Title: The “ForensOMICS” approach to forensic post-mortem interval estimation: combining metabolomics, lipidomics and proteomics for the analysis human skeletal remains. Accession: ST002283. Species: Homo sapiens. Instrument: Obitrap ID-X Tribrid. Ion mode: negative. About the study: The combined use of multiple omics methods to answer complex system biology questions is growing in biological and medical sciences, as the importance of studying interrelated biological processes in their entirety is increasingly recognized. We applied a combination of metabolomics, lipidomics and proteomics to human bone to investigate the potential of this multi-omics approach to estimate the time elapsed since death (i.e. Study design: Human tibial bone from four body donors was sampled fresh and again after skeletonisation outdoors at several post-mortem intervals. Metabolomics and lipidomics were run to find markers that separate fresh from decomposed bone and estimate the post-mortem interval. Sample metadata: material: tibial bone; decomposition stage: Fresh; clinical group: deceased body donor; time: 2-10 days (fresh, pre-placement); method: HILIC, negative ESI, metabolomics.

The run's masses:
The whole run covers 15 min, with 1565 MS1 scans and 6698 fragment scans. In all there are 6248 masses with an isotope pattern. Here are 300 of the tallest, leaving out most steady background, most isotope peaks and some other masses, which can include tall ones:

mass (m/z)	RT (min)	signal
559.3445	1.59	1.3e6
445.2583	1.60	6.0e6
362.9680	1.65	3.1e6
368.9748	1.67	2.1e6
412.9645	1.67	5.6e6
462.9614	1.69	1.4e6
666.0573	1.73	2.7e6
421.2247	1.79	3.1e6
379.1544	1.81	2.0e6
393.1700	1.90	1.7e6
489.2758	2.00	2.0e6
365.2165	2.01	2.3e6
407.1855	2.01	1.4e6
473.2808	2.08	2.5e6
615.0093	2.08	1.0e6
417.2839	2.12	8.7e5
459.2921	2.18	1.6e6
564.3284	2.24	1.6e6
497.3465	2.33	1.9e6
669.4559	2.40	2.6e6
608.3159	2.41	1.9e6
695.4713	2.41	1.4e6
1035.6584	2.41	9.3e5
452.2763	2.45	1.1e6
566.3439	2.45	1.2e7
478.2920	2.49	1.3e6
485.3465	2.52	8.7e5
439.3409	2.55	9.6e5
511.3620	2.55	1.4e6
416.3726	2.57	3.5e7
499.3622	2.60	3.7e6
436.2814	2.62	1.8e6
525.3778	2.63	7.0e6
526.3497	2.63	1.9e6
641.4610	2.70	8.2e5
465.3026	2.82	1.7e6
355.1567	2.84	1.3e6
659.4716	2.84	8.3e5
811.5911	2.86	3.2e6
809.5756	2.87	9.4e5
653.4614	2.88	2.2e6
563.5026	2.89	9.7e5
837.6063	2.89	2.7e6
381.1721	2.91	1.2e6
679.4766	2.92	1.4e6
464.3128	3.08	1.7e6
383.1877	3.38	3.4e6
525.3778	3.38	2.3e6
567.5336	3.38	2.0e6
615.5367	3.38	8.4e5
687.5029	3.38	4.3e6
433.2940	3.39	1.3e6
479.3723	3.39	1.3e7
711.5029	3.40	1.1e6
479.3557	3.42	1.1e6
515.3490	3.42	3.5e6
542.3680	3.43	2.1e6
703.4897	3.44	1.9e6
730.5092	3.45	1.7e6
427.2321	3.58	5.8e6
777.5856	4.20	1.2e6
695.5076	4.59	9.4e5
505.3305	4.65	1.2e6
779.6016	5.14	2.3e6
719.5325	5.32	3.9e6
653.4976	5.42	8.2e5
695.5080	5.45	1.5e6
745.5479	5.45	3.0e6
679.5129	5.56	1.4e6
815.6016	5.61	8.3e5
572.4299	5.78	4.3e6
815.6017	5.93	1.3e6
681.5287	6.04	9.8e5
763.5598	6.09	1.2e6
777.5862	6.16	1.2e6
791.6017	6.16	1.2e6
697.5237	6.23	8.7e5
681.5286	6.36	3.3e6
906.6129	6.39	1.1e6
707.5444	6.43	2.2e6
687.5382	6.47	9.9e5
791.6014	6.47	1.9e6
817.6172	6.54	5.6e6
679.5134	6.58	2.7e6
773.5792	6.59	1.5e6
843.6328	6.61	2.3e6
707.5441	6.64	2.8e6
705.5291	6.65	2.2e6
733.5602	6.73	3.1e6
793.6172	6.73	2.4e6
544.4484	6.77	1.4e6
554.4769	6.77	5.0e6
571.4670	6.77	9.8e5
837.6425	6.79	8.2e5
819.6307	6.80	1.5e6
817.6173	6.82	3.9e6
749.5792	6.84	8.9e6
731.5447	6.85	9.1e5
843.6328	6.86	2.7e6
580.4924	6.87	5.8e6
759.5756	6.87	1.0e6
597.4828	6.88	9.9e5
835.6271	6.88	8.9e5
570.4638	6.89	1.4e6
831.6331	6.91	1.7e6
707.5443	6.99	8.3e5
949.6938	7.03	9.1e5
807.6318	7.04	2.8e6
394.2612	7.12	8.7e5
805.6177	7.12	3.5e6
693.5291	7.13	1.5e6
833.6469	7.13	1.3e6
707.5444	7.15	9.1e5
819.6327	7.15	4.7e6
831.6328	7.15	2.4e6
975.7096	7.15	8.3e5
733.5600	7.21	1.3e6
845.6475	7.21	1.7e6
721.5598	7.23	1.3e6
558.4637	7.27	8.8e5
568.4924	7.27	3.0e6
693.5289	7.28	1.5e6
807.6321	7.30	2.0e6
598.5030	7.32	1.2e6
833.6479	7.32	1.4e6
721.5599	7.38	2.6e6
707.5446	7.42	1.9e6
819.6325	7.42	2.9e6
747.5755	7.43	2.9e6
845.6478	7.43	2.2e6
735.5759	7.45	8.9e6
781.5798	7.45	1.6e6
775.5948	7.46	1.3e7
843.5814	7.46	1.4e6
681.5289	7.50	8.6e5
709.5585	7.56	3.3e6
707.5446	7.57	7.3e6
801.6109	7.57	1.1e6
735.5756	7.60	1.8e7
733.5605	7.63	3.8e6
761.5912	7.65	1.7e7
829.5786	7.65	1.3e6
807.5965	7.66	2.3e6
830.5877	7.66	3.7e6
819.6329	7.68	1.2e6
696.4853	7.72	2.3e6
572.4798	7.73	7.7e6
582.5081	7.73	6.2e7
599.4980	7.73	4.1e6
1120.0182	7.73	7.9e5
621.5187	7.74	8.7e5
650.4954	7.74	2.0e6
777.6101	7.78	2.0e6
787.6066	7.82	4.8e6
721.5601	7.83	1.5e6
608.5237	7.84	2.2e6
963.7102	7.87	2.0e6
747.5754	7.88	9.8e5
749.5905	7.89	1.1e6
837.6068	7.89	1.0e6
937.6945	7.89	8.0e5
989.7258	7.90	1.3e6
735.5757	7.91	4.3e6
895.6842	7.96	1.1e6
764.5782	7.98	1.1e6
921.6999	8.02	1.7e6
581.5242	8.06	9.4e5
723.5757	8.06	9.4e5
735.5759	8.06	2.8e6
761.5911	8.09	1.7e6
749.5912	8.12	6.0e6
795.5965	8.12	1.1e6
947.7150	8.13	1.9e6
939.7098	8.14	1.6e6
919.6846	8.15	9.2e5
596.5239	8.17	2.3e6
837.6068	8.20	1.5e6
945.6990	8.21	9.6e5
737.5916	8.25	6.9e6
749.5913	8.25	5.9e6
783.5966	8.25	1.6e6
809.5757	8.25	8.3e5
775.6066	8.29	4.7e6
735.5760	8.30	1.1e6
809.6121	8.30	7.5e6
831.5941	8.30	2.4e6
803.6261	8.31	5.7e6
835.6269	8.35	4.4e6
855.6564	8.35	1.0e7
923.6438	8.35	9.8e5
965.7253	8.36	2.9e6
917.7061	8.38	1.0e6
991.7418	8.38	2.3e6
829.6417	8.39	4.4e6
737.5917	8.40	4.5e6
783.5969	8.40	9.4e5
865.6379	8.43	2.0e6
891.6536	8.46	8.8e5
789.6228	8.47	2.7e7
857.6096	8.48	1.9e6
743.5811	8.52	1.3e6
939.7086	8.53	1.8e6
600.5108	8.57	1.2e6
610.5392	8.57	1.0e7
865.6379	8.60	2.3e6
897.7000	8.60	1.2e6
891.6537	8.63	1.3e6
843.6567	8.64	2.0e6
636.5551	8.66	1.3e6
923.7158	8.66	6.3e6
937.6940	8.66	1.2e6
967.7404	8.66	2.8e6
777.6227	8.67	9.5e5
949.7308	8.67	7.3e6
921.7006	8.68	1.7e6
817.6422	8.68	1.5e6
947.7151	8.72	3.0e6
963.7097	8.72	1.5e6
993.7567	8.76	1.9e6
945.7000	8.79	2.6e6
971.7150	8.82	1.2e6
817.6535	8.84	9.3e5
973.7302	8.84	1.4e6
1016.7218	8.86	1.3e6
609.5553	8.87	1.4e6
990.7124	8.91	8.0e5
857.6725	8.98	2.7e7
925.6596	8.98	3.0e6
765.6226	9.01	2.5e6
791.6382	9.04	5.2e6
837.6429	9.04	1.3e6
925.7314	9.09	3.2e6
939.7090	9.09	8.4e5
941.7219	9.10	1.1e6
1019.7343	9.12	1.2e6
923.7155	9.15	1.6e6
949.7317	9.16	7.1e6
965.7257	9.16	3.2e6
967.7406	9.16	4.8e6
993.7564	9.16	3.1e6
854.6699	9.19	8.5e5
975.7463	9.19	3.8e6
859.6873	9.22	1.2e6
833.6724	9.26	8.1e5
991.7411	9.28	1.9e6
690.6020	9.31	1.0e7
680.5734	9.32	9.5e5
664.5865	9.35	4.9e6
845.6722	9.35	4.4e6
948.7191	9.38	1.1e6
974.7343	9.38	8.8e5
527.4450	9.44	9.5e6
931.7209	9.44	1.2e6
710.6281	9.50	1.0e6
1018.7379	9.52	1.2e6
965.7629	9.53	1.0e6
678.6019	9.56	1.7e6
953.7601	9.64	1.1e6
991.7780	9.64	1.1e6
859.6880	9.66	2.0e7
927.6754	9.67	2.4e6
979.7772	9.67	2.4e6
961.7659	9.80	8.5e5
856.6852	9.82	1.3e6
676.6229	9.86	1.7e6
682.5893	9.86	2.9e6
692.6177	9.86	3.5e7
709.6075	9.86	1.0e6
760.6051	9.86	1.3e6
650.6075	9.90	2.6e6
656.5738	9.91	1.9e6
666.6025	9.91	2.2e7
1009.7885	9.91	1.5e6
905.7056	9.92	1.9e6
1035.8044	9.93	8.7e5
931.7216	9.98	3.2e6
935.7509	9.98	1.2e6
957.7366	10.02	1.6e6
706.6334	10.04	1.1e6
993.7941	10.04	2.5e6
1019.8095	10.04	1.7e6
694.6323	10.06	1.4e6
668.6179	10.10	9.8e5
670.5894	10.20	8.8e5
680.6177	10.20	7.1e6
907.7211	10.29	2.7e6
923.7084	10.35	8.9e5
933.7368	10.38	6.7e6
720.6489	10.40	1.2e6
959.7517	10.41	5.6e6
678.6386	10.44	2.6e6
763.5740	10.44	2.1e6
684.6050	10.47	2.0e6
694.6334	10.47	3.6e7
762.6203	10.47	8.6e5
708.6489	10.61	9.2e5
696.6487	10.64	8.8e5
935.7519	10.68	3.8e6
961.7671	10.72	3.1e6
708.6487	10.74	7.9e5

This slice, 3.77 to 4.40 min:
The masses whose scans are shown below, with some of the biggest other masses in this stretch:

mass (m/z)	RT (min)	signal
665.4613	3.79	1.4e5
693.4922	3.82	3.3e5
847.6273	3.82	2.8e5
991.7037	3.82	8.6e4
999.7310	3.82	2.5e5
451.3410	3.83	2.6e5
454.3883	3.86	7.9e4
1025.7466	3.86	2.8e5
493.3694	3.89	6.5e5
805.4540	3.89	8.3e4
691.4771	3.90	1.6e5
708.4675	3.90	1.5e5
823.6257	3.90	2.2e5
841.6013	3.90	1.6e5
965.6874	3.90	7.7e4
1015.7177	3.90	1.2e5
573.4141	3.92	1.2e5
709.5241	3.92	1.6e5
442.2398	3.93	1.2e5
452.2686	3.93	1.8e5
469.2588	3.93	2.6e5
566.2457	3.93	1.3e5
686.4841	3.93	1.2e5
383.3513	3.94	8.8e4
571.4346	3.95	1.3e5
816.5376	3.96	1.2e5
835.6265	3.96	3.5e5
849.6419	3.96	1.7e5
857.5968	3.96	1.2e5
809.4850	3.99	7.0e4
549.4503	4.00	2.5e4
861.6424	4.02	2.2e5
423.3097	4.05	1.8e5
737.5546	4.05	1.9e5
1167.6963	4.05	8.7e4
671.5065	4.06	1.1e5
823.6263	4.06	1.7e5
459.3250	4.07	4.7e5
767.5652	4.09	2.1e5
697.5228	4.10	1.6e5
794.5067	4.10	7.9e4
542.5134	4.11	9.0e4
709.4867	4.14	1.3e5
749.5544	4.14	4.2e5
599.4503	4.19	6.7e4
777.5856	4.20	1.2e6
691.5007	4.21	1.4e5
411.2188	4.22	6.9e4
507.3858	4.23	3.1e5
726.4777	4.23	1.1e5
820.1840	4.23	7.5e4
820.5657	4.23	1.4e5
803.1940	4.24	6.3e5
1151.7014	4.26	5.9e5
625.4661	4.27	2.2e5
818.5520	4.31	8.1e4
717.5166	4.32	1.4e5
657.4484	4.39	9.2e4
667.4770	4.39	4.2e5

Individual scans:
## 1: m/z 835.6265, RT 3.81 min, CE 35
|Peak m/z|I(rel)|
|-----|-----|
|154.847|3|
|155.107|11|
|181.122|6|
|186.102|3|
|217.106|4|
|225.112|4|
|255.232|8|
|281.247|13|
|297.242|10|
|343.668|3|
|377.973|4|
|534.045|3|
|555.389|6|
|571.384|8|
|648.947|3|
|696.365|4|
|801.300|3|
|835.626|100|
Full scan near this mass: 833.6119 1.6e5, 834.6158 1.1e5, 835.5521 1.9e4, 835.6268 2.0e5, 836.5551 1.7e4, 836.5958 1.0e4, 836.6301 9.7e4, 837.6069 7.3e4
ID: Best ion formula, uncertain: C49H87O10-.
Peak assignments: 835.626 C49H87O10- precursor; 555.389 C31H55O8-; 297.242 C18H33O3-; 281.247 C18H33O2-; 255.232 C16H31O2-; 225.112 C12H17O4-; 217.106 C10H17O5-; 181.122 C11H17O2-; 155.107 C9H15O2-

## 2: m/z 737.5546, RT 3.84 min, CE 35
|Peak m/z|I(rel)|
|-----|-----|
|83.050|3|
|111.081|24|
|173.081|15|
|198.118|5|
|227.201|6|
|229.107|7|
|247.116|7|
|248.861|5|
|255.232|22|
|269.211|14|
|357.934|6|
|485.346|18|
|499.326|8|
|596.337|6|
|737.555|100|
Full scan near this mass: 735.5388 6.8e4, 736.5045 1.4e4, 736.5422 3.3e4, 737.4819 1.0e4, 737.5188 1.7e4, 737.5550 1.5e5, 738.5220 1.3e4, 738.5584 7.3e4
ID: Ion formula C43H77O9-; adduct and structure open.
Peak assignments: 737.555 C43H77O9- precursor; 499.326 C27H47O8-; 485.346 C27H49O7-; 269.211 C16H29O3-; 255.232 C16H31O2-; 229.107 C11H17O5-; 227.201 C14H27O2-; 173.081 C8H13O4-; 111.081 C7H11O-; 83.050 C5H7O-

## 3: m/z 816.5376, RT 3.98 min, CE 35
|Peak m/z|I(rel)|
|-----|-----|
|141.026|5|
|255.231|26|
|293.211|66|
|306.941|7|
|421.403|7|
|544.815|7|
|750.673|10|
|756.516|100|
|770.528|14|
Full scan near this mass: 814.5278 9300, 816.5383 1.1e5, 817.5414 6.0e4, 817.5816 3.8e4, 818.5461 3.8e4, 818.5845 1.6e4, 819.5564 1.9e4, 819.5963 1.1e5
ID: Ion formula C43H79NO11P-; adduct and structure open. Likely class: Glycerophospholipids.
Peak assignments: 770.528 C42H77NO9P- (loss of CH2O2); 756.516 C41H75NO9P- (loss of C2H4O2); 421.403 C28H53O2-; 293.211 C18H29O3-; 255.231 C16H31O2-

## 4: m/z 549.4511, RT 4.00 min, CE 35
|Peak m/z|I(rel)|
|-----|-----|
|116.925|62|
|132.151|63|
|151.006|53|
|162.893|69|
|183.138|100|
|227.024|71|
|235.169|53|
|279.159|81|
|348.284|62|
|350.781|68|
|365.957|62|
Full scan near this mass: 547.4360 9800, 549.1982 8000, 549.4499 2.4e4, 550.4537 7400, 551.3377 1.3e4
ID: Ion formula C34H61O5-; adduct and structure open. This scan alone may not settle the call. Much of the strong signal is not assigned to this ion.

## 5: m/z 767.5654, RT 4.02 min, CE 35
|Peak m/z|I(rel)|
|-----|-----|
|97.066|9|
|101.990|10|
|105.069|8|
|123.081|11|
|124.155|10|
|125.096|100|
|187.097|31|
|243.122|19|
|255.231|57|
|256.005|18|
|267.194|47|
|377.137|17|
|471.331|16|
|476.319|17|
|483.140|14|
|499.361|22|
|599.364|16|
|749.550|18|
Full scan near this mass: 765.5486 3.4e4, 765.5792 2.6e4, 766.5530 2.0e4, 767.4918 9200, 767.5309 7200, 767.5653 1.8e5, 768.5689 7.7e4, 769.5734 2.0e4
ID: Ion formula C44H79O10-; adduct and structure open.
Peak assignments: 499.361 C28H51O7-; 471.331 C26H47O7-; 267.194 C16H27O3-; 255.231 C16H31O2-; 243.122 C12H19O5-; 187.097 C9H15O4-; 125.096 C8H13O-; 123.081 C8H11O-; 97.066 C6H9O-

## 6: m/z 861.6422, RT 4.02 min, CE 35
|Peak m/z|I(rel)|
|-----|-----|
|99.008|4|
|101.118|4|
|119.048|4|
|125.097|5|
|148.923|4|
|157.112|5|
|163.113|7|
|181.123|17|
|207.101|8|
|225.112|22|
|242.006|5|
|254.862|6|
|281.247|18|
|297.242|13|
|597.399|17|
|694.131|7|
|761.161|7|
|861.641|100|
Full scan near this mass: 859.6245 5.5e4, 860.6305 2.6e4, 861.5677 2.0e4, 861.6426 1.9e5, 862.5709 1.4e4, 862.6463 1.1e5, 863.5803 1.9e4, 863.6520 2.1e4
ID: Best ion formula, uncertain: C51H89O10-.
Peak assignments: 861.641 C51H89O10- precursor; 597.399 C33H57O9-; 297.242 C18H33O3-; 281.247 C18H33O2-; 242.006 C9H6O8-•; 225.112 C12H17O4-; 207.101 C12H15O3-; 181.123 C11H17O2-; 163.113 C11H15O-; 125.097 C8H13O-; 99.008 C4H3O3-

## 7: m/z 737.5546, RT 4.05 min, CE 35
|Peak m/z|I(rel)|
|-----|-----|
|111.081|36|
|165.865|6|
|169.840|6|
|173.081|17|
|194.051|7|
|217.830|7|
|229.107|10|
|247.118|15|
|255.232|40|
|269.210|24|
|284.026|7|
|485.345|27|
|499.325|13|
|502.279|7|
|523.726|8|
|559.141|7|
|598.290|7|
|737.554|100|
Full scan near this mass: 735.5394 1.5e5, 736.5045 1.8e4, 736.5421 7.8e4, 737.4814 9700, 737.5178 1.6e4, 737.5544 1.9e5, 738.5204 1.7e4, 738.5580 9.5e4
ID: Ion formula C43H77O9-; adduct and structure open.
Peak assignments: 737.554 C43H77O9- precursor; 499.325 C27H47O8-; 485.345 C27H49O7-; 269.210 C16H29O3-; 255.232 C16H31O2-; 247.118 C11H19O6-; 229.107 C11H17O5-; 173.081 C8H13O4-; 111.081 C7H11O-

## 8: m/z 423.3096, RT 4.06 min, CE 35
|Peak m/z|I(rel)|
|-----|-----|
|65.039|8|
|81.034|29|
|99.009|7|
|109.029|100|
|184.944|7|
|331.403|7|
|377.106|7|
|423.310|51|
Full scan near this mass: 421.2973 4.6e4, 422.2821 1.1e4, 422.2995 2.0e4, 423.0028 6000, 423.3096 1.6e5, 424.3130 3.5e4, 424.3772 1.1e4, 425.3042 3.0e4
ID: Best ion formula, uncertain: C25H43O5-.
Peak assignments: 423.310 C25H43O5- precursor; 109.029 C6H5O2-; 99.009 C4H3O3-; 81.034 C5H5O-; 65.039 C5H5-

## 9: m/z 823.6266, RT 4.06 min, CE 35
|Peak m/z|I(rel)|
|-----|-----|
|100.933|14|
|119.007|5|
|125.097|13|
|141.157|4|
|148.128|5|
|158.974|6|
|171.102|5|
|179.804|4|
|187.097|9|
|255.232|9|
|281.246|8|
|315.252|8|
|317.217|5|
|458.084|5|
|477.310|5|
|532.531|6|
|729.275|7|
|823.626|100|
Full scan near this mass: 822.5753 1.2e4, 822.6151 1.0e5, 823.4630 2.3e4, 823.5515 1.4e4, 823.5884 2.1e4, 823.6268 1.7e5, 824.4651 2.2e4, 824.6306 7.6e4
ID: Unknown.

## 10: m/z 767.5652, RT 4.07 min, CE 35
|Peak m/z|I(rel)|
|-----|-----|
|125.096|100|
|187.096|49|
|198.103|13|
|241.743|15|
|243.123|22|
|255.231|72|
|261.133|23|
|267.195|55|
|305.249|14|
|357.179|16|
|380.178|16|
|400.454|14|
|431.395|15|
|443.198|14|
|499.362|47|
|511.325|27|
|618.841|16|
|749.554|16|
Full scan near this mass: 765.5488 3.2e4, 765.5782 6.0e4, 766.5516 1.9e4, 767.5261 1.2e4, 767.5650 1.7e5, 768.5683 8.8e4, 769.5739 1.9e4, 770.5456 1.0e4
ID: Ion formula C44H79O10-; adduct and structure open.
Peak assignments: 749.554 C44H77O9- (loss of H2O); 511.325 C28H47O8-; 499.362 C28H51O7-; 267.195 C16H27O3-; 261.133 C12H21O6-; 255.231 C16H31O2-; 243.123 C12H19O5-; 198.103 C14H14O-•; 187.096 C9H15O4-; 125.096 C8H13O-

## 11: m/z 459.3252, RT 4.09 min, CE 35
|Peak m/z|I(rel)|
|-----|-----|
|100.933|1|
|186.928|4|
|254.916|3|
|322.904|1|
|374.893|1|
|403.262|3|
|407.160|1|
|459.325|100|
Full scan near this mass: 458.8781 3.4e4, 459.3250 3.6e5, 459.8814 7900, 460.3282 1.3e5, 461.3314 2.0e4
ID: Best ion formula, uncertain: C32H43O2-. This ion alone may not settle the call.

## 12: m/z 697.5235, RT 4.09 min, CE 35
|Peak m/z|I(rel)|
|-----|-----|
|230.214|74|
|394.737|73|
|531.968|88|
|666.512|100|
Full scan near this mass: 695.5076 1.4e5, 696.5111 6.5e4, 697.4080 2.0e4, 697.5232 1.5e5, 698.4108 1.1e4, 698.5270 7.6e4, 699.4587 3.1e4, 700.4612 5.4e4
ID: Likely inorganic or metal-containing ion.

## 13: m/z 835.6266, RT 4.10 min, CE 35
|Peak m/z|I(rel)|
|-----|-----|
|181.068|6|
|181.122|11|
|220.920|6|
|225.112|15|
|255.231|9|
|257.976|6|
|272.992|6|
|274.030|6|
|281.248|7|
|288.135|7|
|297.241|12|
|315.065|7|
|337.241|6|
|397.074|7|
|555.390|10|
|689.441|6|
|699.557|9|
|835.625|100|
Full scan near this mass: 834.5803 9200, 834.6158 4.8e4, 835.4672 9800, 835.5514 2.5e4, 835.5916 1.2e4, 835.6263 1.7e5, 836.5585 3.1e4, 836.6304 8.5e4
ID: Ion formula C49H87O10-; adduct and structure open. This scan alone may not settle the call.

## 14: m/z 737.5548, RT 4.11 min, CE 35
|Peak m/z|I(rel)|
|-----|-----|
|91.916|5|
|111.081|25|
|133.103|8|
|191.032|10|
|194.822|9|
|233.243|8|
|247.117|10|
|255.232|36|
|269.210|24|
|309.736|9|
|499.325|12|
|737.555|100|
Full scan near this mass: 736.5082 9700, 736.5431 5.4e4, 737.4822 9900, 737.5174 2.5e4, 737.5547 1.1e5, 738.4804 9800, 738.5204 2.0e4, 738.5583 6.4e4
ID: Best ion formula, uncertain: C43H77O9-.
Peak assignments: 737.555 C43H77O9- precursor; 499.325 C27H47O8-; 269.210 C16H29O3-; 255.232 C16H31O2-; 247.117 C11H19O6-; 111.081 C7H11O-

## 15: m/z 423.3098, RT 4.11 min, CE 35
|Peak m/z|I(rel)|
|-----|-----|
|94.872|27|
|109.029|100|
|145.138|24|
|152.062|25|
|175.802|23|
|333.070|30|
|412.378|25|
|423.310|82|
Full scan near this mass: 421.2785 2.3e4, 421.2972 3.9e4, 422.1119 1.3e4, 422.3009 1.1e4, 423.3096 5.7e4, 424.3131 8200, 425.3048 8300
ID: Best ion formula, uncertain: C25H43O5-. This scan alone may not settle the call.

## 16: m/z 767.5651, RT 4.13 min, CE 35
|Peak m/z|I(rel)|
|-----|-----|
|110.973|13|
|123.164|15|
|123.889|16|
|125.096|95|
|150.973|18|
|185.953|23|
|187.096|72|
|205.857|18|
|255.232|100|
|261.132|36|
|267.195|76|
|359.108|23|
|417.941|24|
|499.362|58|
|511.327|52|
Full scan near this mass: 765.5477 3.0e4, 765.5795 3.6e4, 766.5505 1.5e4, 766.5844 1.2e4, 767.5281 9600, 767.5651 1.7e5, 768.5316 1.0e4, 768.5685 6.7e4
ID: Best ion formula, uncertain: C44H79O10-.
Peak assignments: 499.362 C28H51O7-; 267.195 C16H27O3-; 255.232 C16H31O2-; 187.096 C9H15O4-; 125.096 C8H13O-

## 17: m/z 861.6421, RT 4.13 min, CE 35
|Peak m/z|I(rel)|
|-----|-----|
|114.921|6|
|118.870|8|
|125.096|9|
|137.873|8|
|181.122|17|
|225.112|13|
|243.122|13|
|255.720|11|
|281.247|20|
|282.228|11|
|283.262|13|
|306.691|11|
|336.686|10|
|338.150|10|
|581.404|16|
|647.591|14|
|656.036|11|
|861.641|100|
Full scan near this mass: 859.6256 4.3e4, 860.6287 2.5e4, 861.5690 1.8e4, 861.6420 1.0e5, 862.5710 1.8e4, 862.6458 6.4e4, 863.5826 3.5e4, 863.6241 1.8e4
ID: Best ion formula, uncertain: C51H89O10-.
Peak assignments: 861.641 C51H89O10- precursor; 581.404 C33H57O8-; 338.150 C21H22O4-•; 283.262 C18H35O2-; 281.247 C18H33O2-; 243.122 C12H19O5-; 225.112 C12H17O4-; 181.122 C11H17O2-; 125.096 C8H13O-

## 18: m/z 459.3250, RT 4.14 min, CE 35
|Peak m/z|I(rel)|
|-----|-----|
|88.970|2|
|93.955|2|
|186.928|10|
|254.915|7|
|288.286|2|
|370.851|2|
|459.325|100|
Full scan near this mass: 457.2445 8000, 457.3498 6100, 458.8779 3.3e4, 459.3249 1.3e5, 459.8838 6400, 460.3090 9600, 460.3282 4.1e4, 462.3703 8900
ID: Best ion formula, uncertain: C32H43O2-. This ion alone may not settle the call.

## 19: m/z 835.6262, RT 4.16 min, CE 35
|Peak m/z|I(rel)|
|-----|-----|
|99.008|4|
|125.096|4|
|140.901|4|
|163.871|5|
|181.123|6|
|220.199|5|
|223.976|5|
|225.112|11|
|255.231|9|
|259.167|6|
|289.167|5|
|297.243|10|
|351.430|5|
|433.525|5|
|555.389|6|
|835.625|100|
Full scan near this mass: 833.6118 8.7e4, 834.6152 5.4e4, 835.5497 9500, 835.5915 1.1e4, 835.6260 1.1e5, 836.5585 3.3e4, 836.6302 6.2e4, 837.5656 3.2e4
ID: Best ion formula, uncertain: C49H87O10-.
Peak assignments: 835.625 C49H87O10- precursor; 555.389 C31H55O8-; 297.243 C18H33O3-; 255.231 C16H31O2-; 225.112 C12H17O4-; 181.123 C11H17O2-; 125.096 C8H13O-; 99.008 C4H3O3-

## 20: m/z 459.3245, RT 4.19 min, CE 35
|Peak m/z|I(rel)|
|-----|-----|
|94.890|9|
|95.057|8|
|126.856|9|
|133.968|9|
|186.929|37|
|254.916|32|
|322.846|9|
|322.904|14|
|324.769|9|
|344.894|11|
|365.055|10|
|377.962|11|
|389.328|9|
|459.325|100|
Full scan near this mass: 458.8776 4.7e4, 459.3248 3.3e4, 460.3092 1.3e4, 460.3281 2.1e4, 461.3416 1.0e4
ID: Best ion formula, uncertain: C32H43O2-. This ion alone may not settle the call. Much of the strong signal is not assigned to this ion. The spectrum may be mixed.

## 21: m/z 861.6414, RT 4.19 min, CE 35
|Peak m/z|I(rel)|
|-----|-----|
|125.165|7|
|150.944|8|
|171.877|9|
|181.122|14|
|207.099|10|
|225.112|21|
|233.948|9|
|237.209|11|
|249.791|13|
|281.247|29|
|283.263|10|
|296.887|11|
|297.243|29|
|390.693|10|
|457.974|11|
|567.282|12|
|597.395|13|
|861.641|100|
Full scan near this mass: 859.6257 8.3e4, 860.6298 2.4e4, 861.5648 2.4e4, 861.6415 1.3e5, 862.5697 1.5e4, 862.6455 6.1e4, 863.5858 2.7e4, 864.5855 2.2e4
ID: Best ion formula, uncertain: C51H89O10-. This scan alone may not settle the call.

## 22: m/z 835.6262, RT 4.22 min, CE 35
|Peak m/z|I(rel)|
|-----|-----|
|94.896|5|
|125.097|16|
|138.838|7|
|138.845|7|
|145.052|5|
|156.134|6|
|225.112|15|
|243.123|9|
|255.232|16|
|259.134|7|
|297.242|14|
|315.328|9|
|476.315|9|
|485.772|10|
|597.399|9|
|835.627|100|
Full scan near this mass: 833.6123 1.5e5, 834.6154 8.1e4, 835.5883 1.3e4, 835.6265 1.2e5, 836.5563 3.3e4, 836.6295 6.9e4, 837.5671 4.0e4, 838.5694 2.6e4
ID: Best ion formula, uncertain: C49H87O10-.
Peak assignments: 835.627 C49H87O10- precursor; 597.399 C33H57O9-; 297.242 C18H33O3-; 255.232 C16H31O2-; 243.123 C12H19O5-; 225.112 C12H17O4-; 125.097 C8H13O-

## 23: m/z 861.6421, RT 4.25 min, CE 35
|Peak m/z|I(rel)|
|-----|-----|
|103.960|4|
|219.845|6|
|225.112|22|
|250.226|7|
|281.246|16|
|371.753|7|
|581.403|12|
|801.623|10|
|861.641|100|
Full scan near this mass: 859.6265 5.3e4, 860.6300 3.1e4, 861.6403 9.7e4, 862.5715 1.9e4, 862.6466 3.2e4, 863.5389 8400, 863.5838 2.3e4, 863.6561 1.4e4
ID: Best ion formula, uncertain: C51H89O10-. This scan alone may not settle the call.
Peak assignments: 861.641 C51H89O10- precursor; 801.623 C49H85O8- (loss of C2H4O2); 581.403 C33H57O8-; 281.246 C18H33O2-; 225.112 C12H17O4-

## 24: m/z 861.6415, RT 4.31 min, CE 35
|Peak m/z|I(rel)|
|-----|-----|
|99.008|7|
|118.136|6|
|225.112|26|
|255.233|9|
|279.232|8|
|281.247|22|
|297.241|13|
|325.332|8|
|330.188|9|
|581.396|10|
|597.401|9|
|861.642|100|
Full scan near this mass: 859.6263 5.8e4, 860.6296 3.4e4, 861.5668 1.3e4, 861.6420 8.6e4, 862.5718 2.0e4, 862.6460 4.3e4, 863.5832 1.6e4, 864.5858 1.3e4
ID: Best ion formula, uncertain: C51H89O10-.
Peak assignments: 861.642 C51H89O10- precursor; 297.241 C18H33O3-; 281.247 C18H33O2-; 279.232 C18H31O2-; 225.112 C12H17O4-; 99.008 C4H3O3-

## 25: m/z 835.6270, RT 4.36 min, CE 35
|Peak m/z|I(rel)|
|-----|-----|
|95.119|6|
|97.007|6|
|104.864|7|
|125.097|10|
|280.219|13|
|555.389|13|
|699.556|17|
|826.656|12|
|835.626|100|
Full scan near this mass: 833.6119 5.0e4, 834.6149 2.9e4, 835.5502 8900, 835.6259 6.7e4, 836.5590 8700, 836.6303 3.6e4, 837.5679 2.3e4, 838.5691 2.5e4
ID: Ion formula C49H87O10-; adduct and structure open. This scan alone may not settle the call.

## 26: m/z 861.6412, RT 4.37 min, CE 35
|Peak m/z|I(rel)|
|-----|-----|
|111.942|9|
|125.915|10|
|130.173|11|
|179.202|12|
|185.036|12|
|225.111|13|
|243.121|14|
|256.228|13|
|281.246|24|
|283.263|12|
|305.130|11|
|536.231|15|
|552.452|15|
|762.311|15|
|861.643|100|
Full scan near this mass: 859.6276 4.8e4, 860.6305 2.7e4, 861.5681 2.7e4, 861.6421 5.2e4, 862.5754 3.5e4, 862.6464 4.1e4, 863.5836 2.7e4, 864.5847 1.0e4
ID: Best ion formula, uncertain: C51H89O10-. This scan alone may not settle the call.

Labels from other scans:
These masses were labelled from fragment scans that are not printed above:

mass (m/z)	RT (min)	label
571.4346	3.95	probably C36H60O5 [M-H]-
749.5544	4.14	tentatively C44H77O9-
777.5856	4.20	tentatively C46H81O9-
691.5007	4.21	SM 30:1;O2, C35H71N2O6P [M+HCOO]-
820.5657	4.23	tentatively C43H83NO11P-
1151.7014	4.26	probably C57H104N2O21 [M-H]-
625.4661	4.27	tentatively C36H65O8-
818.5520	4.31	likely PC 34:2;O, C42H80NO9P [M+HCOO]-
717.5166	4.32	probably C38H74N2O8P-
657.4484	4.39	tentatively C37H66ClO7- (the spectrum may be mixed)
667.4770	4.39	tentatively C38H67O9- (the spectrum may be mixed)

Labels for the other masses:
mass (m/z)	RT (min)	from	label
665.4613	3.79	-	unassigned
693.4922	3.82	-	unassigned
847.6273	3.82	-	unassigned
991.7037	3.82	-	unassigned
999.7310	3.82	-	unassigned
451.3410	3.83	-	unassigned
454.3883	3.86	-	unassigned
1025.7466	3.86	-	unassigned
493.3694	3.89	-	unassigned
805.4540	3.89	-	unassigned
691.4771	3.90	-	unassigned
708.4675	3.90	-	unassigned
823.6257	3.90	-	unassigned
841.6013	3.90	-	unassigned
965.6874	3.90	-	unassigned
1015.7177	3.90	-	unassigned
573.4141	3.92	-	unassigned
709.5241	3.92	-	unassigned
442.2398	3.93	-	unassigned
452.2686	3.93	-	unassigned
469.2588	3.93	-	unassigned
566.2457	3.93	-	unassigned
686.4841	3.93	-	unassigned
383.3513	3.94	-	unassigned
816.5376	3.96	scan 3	C43H79NO11P-
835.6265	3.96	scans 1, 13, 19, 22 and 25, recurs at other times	tentatively C49H87O10- (perhaps background, or a peak's tail)
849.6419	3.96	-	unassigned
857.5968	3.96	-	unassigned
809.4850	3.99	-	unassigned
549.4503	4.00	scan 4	probably C34H61O5- (the spectrum may be mixed)
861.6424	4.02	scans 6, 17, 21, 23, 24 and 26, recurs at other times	tentatively C51H89O10- (perhaps background, or a peak's tail)
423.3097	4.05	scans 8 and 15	tentatively C25H43O5-
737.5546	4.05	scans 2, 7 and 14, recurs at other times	C43H77O9- (perhaps background, or a peak's tail)
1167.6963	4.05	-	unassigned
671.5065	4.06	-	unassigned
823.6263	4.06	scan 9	unassigned
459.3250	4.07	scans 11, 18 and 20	tentatively C32H43O2-
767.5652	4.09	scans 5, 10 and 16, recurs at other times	C44H79O10- (perhaps background, or a peak's tail)
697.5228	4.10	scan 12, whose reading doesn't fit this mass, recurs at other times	unassigned (perhaps background, or a peak's tail)
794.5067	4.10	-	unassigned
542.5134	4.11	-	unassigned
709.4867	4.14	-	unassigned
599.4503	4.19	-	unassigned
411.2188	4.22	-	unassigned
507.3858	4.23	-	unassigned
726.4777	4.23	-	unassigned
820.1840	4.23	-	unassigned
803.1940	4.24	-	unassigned